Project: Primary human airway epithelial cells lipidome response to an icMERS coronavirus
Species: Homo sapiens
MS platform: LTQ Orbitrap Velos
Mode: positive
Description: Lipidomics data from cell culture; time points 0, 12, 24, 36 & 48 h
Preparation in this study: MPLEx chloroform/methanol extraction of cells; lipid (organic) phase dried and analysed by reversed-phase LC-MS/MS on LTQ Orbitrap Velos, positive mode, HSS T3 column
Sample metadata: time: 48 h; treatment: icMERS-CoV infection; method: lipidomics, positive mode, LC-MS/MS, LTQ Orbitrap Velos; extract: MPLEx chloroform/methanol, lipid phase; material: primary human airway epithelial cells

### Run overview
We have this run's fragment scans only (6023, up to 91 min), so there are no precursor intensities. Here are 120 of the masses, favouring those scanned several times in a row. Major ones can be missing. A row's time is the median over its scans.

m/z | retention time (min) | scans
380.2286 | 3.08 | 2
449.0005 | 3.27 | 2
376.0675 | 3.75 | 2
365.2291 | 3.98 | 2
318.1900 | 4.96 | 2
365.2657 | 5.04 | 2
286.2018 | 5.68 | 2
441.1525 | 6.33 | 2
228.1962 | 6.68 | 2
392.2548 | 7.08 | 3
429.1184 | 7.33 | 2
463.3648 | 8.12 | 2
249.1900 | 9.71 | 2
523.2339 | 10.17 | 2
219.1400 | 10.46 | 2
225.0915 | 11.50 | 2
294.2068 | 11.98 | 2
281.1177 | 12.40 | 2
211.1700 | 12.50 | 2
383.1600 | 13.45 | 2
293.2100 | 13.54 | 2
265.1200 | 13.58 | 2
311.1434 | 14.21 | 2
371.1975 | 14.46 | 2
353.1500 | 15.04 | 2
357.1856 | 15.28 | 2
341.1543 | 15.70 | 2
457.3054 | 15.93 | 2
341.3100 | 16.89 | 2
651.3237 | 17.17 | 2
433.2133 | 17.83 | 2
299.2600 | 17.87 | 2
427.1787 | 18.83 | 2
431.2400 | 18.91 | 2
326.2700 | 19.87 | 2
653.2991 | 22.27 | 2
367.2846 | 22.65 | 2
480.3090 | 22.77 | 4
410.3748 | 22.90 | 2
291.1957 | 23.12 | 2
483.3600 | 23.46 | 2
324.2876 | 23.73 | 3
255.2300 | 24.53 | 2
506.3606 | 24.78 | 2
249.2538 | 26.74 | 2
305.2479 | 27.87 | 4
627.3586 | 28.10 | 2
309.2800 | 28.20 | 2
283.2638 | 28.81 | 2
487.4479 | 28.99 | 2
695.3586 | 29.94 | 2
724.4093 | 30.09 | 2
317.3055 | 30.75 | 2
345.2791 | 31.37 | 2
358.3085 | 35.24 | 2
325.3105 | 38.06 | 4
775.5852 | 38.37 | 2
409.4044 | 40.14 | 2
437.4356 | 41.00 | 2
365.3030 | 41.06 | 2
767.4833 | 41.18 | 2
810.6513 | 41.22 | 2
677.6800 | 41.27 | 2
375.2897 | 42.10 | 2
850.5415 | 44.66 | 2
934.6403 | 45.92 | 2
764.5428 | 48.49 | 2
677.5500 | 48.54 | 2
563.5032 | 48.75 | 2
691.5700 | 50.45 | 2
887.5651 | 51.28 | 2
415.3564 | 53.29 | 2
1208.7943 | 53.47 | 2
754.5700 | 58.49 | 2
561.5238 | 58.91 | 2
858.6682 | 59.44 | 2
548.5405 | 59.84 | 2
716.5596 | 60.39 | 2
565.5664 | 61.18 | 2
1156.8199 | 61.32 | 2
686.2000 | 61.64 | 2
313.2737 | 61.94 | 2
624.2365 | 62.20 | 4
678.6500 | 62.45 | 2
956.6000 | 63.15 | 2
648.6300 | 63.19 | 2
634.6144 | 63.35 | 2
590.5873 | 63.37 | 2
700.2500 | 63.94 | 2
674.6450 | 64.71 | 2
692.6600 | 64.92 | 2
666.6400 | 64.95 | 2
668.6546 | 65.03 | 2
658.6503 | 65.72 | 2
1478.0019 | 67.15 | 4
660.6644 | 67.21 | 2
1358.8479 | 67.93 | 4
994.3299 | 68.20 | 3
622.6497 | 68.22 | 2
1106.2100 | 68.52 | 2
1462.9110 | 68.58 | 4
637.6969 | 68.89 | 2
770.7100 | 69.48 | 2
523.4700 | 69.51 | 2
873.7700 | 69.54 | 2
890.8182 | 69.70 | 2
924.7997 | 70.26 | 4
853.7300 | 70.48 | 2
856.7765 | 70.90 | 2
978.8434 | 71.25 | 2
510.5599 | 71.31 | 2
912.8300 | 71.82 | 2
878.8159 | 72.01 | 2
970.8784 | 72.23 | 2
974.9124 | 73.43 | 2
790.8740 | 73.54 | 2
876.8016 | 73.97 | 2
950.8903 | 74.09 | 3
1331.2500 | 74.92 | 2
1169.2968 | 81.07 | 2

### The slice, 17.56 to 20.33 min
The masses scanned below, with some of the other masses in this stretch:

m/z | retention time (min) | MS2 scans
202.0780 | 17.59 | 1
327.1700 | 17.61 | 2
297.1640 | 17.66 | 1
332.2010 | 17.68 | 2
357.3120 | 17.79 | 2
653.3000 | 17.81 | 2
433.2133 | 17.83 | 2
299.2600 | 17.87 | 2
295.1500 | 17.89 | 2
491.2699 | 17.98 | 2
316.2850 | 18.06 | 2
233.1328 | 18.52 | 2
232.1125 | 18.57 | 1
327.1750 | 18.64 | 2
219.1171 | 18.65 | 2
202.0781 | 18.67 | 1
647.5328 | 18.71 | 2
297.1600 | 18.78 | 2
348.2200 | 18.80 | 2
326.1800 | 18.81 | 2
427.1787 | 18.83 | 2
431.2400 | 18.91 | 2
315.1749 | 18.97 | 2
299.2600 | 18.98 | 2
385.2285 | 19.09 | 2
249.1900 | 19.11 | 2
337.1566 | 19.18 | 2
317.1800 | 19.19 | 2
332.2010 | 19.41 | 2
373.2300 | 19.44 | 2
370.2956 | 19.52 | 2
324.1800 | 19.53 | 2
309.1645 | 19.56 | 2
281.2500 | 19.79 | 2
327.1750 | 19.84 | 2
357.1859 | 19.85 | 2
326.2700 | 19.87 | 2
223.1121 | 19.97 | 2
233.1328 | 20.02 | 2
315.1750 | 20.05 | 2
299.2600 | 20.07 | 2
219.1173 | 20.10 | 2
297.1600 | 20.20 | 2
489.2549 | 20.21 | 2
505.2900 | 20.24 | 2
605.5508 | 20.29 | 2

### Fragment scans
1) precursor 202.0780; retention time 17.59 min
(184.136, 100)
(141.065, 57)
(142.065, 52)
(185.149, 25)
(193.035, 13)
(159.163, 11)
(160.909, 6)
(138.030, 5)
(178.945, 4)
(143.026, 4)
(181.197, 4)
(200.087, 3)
No confident formula. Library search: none.

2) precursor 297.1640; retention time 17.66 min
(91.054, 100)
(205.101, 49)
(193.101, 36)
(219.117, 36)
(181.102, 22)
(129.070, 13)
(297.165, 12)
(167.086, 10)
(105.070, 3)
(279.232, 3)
The ion is C23H21+. Estimated probability 0.94.
Peak formulas, by exact mass: m/z 297.165 precursor | m/z 219.117 C17H15+ loss of C6H6 | m/z 205.101 C16H13+ loss of C7H8 | m/z 193.101 C15H13+ | m/z 181.102 C14H13+ | m/z 167.086 C13H11+ | m/z 129.070 C10H9+ | m/z 91.054 C7H7+

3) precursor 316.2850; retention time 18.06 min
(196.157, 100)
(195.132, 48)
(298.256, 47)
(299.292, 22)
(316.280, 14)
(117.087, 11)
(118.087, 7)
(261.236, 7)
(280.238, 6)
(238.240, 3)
Ion formula probably C18H38NO3+. Some main peaks are unassigned, so the spectrum may be mixed.

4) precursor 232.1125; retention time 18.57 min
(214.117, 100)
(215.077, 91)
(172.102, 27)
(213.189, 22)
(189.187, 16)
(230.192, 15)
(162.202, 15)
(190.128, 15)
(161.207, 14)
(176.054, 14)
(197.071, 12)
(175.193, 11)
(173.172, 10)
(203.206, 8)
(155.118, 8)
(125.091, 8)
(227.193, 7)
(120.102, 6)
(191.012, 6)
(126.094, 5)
By mass alone: 155.118 C8H15N2O+, 120.102 C5H14NO2+. No confident formula. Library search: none.

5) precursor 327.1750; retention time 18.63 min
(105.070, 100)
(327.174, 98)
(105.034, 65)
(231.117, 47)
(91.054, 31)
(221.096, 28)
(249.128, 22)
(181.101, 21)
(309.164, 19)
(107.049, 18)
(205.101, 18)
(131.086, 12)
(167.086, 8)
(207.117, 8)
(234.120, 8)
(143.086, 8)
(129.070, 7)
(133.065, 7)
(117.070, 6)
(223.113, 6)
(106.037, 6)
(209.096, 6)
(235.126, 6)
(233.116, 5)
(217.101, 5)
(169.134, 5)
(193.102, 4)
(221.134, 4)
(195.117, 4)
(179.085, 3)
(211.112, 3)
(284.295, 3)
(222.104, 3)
The ion is C24H23O+. Estimated probability 0.93.
Peak formulas, by exact mass: m/z 327.174 precursor | m/z 309.164 C24H21+ loss of H2O | m/z 249.128 C18H17O+ loss of C6H6 | m/z 231.117 C18H15+ loss of C6H8O | m/z 223.113 C16H15O+ | m/z 221.096 C16H13O+ | m/z 217.101 C17H13+ | m/z 209.096 C15H13O+ | m/z 207.117 C16H15+ | m/z 205.101 C16H13+ | m/z 193.102 C15H13+ | m/z 181.101 C14H13+ | m/z 167.086 C13H11+ | m/z 143.086 C11H11+ | m/z 133.065 C9H9O+ | m/z 131.086 C10H11+ | m/z 129.070 C10H9+ | m/z 117.070 C9H9+ | m/z 107.049 C7H7O+ | m/z 105.070 C8H9+ | m/z 105.034 C7H5O+ | m/z 91.054 C7H7+

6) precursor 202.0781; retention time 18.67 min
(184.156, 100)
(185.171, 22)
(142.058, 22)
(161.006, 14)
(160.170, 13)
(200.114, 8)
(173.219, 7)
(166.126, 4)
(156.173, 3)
Precursor loses C2H4O2 to 142.058. No confident formula. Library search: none.

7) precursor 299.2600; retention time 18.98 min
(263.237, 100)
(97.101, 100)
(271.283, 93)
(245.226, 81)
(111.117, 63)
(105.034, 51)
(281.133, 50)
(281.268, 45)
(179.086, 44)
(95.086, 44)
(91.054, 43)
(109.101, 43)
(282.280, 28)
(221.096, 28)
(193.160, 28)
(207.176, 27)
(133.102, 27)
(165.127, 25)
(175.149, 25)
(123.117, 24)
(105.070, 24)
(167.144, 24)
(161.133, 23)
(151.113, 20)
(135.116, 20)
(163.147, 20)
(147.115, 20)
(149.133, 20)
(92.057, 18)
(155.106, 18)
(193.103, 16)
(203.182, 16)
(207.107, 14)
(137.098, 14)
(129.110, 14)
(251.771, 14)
By mass alone: 167.144 C11H19O+, 123.117 C9H15+, 111.117 C8H15+, 109.101 C8H13+, 97.101 C7H13+, 95.086 C7H11+, 91.054 C7H7+. No confident formula. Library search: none.

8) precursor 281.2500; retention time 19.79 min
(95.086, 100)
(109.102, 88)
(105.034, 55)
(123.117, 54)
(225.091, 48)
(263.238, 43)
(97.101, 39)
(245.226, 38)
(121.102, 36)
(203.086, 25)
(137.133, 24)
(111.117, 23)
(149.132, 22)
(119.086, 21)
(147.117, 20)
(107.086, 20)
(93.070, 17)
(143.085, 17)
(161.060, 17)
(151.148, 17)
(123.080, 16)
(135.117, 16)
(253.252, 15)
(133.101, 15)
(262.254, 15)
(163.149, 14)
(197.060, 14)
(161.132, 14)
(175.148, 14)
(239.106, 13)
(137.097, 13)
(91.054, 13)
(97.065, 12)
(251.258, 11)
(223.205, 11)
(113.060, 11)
By mass alone: 163.149 C12H19+. No confident formula. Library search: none.

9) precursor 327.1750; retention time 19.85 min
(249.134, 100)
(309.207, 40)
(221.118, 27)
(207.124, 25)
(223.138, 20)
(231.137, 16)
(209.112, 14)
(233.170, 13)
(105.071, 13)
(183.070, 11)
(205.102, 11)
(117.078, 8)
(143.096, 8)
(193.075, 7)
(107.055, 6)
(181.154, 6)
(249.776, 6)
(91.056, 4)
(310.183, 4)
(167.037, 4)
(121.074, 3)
The ion is C24H23O+. This scan alone may not settle the call. Some main peaks are unassigned, so the spectrum may be mixed.

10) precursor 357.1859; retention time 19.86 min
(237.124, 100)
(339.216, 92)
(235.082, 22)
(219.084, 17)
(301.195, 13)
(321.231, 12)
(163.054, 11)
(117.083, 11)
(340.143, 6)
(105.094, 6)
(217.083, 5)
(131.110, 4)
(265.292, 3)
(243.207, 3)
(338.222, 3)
The ion is C25H25O2+. This scan alone may not settle the call. Some main peaks are unassigned, so the spectrum may be mixed.

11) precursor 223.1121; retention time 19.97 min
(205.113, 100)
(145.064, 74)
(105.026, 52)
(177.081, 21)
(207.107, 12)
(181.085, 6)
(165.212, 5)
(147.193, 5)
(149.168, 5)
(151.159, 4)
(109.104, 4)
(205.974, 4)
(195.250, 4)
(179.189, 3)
The ion is C16H15O+. This scan alone may not settle the call. Some main peaks are unassigned, so the spectrum may be mixed.

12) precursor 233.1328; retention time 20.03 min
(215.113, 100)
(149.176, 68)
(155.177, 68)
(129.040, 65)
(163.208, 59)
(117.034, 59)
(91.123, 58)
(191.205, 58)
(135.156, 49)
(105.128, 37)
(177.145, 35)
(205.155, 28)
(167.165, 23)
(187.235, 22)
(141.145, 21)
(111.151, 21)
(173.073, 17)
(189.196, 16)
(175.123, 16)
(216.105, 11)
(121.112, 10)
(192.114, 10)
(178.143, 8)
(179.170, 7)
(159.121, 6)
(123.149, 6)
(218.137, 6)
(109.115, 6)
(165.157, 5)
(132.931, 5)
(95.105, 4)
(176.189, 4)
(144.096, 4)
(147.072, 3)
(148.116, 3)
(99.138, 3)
The ion is C18H17+. This scan alone may not settle the call. Some main peaks are unassigned, so the spectrum may be mixed.

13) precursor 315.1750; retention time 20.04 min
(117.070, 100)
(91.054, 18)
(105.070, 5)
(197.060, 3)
Likely formula C23H22O ([M+H]+, ion C23H23O+). Estimated probability 0.71.
Peak formulas, by exact mass: m/z 117.070 C9H9+ | m/z 105.070 C8H9+ | m/z 91.054 C7H7+
Chance of each structure for C23H22O [M+H]+: 18% 1,2,5-triphenylpent-4-en-1-ol, OC(c1ccccc1)C(CC=Cc1ccccc1)c1ccccc1 | 4% 1,2,5-triphenylpentan-3-one, O=C(CCc1ccccc1)C(Cc1ccccc1)c1ccccc1 | 3% OC(CCC=Cc1ccccc1)(c1ccccc1)c1ccccc1 (in silico) | 75% not listed

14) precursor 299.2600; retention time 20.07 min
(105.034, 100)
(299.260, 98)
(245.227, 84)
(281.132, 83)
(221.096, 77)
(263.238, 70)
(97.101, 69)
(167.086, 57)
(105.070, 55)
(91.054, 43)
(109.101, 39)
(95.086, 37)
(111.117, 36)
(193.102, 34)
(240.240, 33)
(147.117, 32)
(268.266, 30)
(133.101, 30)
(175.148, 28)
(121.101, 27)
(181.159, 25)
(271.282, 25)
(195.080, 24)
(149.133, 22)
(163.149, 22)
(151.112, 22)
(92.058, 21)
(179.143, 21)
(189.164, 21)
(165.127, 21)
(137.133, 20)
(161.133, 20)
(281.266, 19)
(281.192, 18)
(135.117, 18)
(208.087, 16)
Precursor loses 2 H2O to 263.238. By mass alone: 137.133 C10H17+, 111.117 C8H15+, 109.101 C8H13+, 97.101 C7H13+, 95.086 C7H11+, 91.054 C7H7+. No confident formula. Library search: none.

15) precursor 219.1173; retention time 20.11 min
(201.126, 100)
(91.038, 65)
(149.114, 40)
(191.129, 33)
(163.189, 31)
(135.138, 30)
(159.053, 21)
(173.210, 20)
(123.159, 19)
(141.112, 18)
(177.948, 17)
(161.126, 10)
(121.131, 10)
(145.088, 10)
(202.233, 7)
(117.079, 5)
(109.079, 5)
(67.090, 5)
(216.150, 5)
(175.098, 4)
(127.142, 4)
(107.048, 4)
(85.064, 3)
Ion formula probably C17H15+. This ion alone may not settle the call. Some main peaks are unassigned, so the spectrum may be mixed.

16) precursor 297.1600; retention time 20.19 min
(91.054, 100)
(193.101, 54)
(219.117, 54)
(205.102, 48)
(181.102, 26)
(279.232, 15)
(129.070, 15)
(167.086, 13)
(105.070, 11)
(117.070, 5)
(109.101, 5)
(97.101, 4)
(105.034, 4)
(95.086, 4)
By mass alone: 129.070 C10H9+, 105.070 C8H9+, 91.054 C7H7+. No confident formula. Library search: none.

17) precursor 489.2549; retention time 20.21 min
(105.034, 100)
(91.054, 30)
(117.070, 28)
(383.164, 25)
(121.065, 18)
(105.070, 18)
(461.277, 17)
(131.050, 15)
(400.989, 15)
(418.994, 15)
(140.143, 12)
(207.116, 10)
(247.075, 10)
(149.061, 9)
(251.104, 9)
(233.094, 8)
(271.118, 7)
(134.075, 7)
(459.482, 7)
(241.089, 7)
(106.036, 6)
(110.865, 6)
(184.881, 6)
By mass alone: 140.143 C9H18N+, 117.070 C9H9+, 105.070 C8H9+, 91.054 C7H7+. No confident formula. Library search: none.

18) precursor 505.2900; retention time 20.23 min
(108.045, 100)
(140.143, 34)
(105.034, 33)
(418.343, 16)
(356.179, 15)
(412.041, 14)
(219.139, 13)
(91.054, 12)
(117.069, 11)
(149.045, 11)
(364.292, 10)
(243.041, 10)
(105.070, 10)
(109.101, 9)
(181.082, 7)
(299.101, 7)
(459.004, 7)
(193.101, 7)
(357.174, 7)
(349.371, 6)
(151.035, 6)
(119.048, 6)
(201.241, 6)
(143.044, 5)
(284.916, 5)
By mass alone: 140.143 C9H18N+, 117.069 C9H9+, 109.101 C8H13+, 108.045 C6H6NO+, 105.070 C8H9+, 91.054 C7H7+. Tentative formulas, best first: C27H41N2O7+ 0.13. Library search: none.

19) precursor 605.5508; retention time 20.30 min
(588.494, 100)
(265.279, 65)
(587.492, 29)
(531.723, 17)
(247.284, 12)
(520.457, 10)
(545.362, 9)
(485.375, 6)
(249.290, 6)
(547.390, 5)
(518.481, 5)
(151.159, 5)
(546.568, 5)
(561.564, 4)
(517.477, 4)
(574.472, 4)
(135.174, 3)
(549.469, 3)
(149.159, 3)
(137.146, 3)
The ion is C39H73O4+. This scan alone may not settle the call.

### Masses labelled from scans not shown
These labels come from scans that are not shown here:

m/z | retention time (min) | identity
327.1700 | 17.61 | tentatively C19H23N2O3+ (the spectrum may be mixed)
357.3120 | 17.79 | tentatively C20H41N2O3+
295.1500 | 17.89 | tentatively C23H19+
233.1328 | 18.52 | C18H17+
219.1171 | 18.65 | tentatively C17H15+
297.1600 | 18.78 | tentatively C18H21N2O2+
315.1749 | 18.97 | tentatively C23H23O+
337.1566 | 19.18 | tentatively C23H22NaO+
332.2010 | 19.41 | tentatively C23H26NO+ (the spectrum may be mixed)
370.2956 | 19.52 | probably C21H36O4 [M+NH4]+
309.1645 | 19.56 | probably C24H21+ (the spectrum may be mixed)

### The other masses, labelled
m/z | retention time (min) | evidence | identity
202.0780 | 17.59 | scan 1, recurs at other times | no label (perhaps background, or a peak's tail)
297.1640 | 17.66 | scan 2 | C23H21+
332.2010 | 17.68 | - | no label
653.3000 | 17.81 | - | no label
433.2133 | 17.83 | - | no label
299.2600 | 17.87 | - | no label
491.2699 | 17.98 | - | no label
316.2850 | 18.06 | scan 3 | tentatively C18H38NO3+ (the spectrum may be mixed)
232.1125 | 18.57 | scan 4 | no label
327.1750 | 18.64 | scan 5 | C24H23O+
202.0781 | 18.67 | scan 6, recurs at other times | no label (perhaps background, or a peak's tail)
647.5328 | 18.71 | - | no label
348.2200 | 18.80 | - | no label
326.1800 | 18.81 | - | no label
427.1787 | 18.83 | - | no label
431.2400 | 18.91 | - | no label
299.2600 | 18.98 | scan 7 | no label
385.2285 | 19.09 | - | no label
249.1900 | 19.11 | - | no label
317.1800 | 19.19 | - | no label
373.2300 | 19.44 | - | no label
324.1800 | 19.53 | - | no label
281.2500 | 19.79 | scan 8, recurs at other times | no label (perhaps background, or a peak's tail)
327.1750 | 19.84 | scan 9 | probably C24H23O+ (the spectrum may be mixed)
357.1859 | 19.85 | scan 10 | probably C25H25O2+ (the spectrum may be mixed)
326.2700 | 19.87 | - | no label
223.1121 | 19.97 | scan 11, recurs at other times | probably C16H15O+ (the spectrum may be mixed) (perhaps background, or a peak's tail)
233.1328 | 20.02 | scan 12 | probably C18H17+ (the spectrum may be mixed)
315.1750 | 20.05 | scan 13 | probably C23H22O [M+H]+
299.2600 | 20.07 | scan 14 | no label
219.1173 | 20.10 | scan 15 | tentatively C17H15+ (the spectrum may be mixed)
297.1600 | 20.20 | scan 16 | no label
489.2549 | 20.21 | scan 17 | no label
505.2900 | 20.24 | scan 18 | no label
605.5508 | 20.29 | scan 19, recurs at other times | probably C39H73O4+ (perhaps background, or a peak's tail)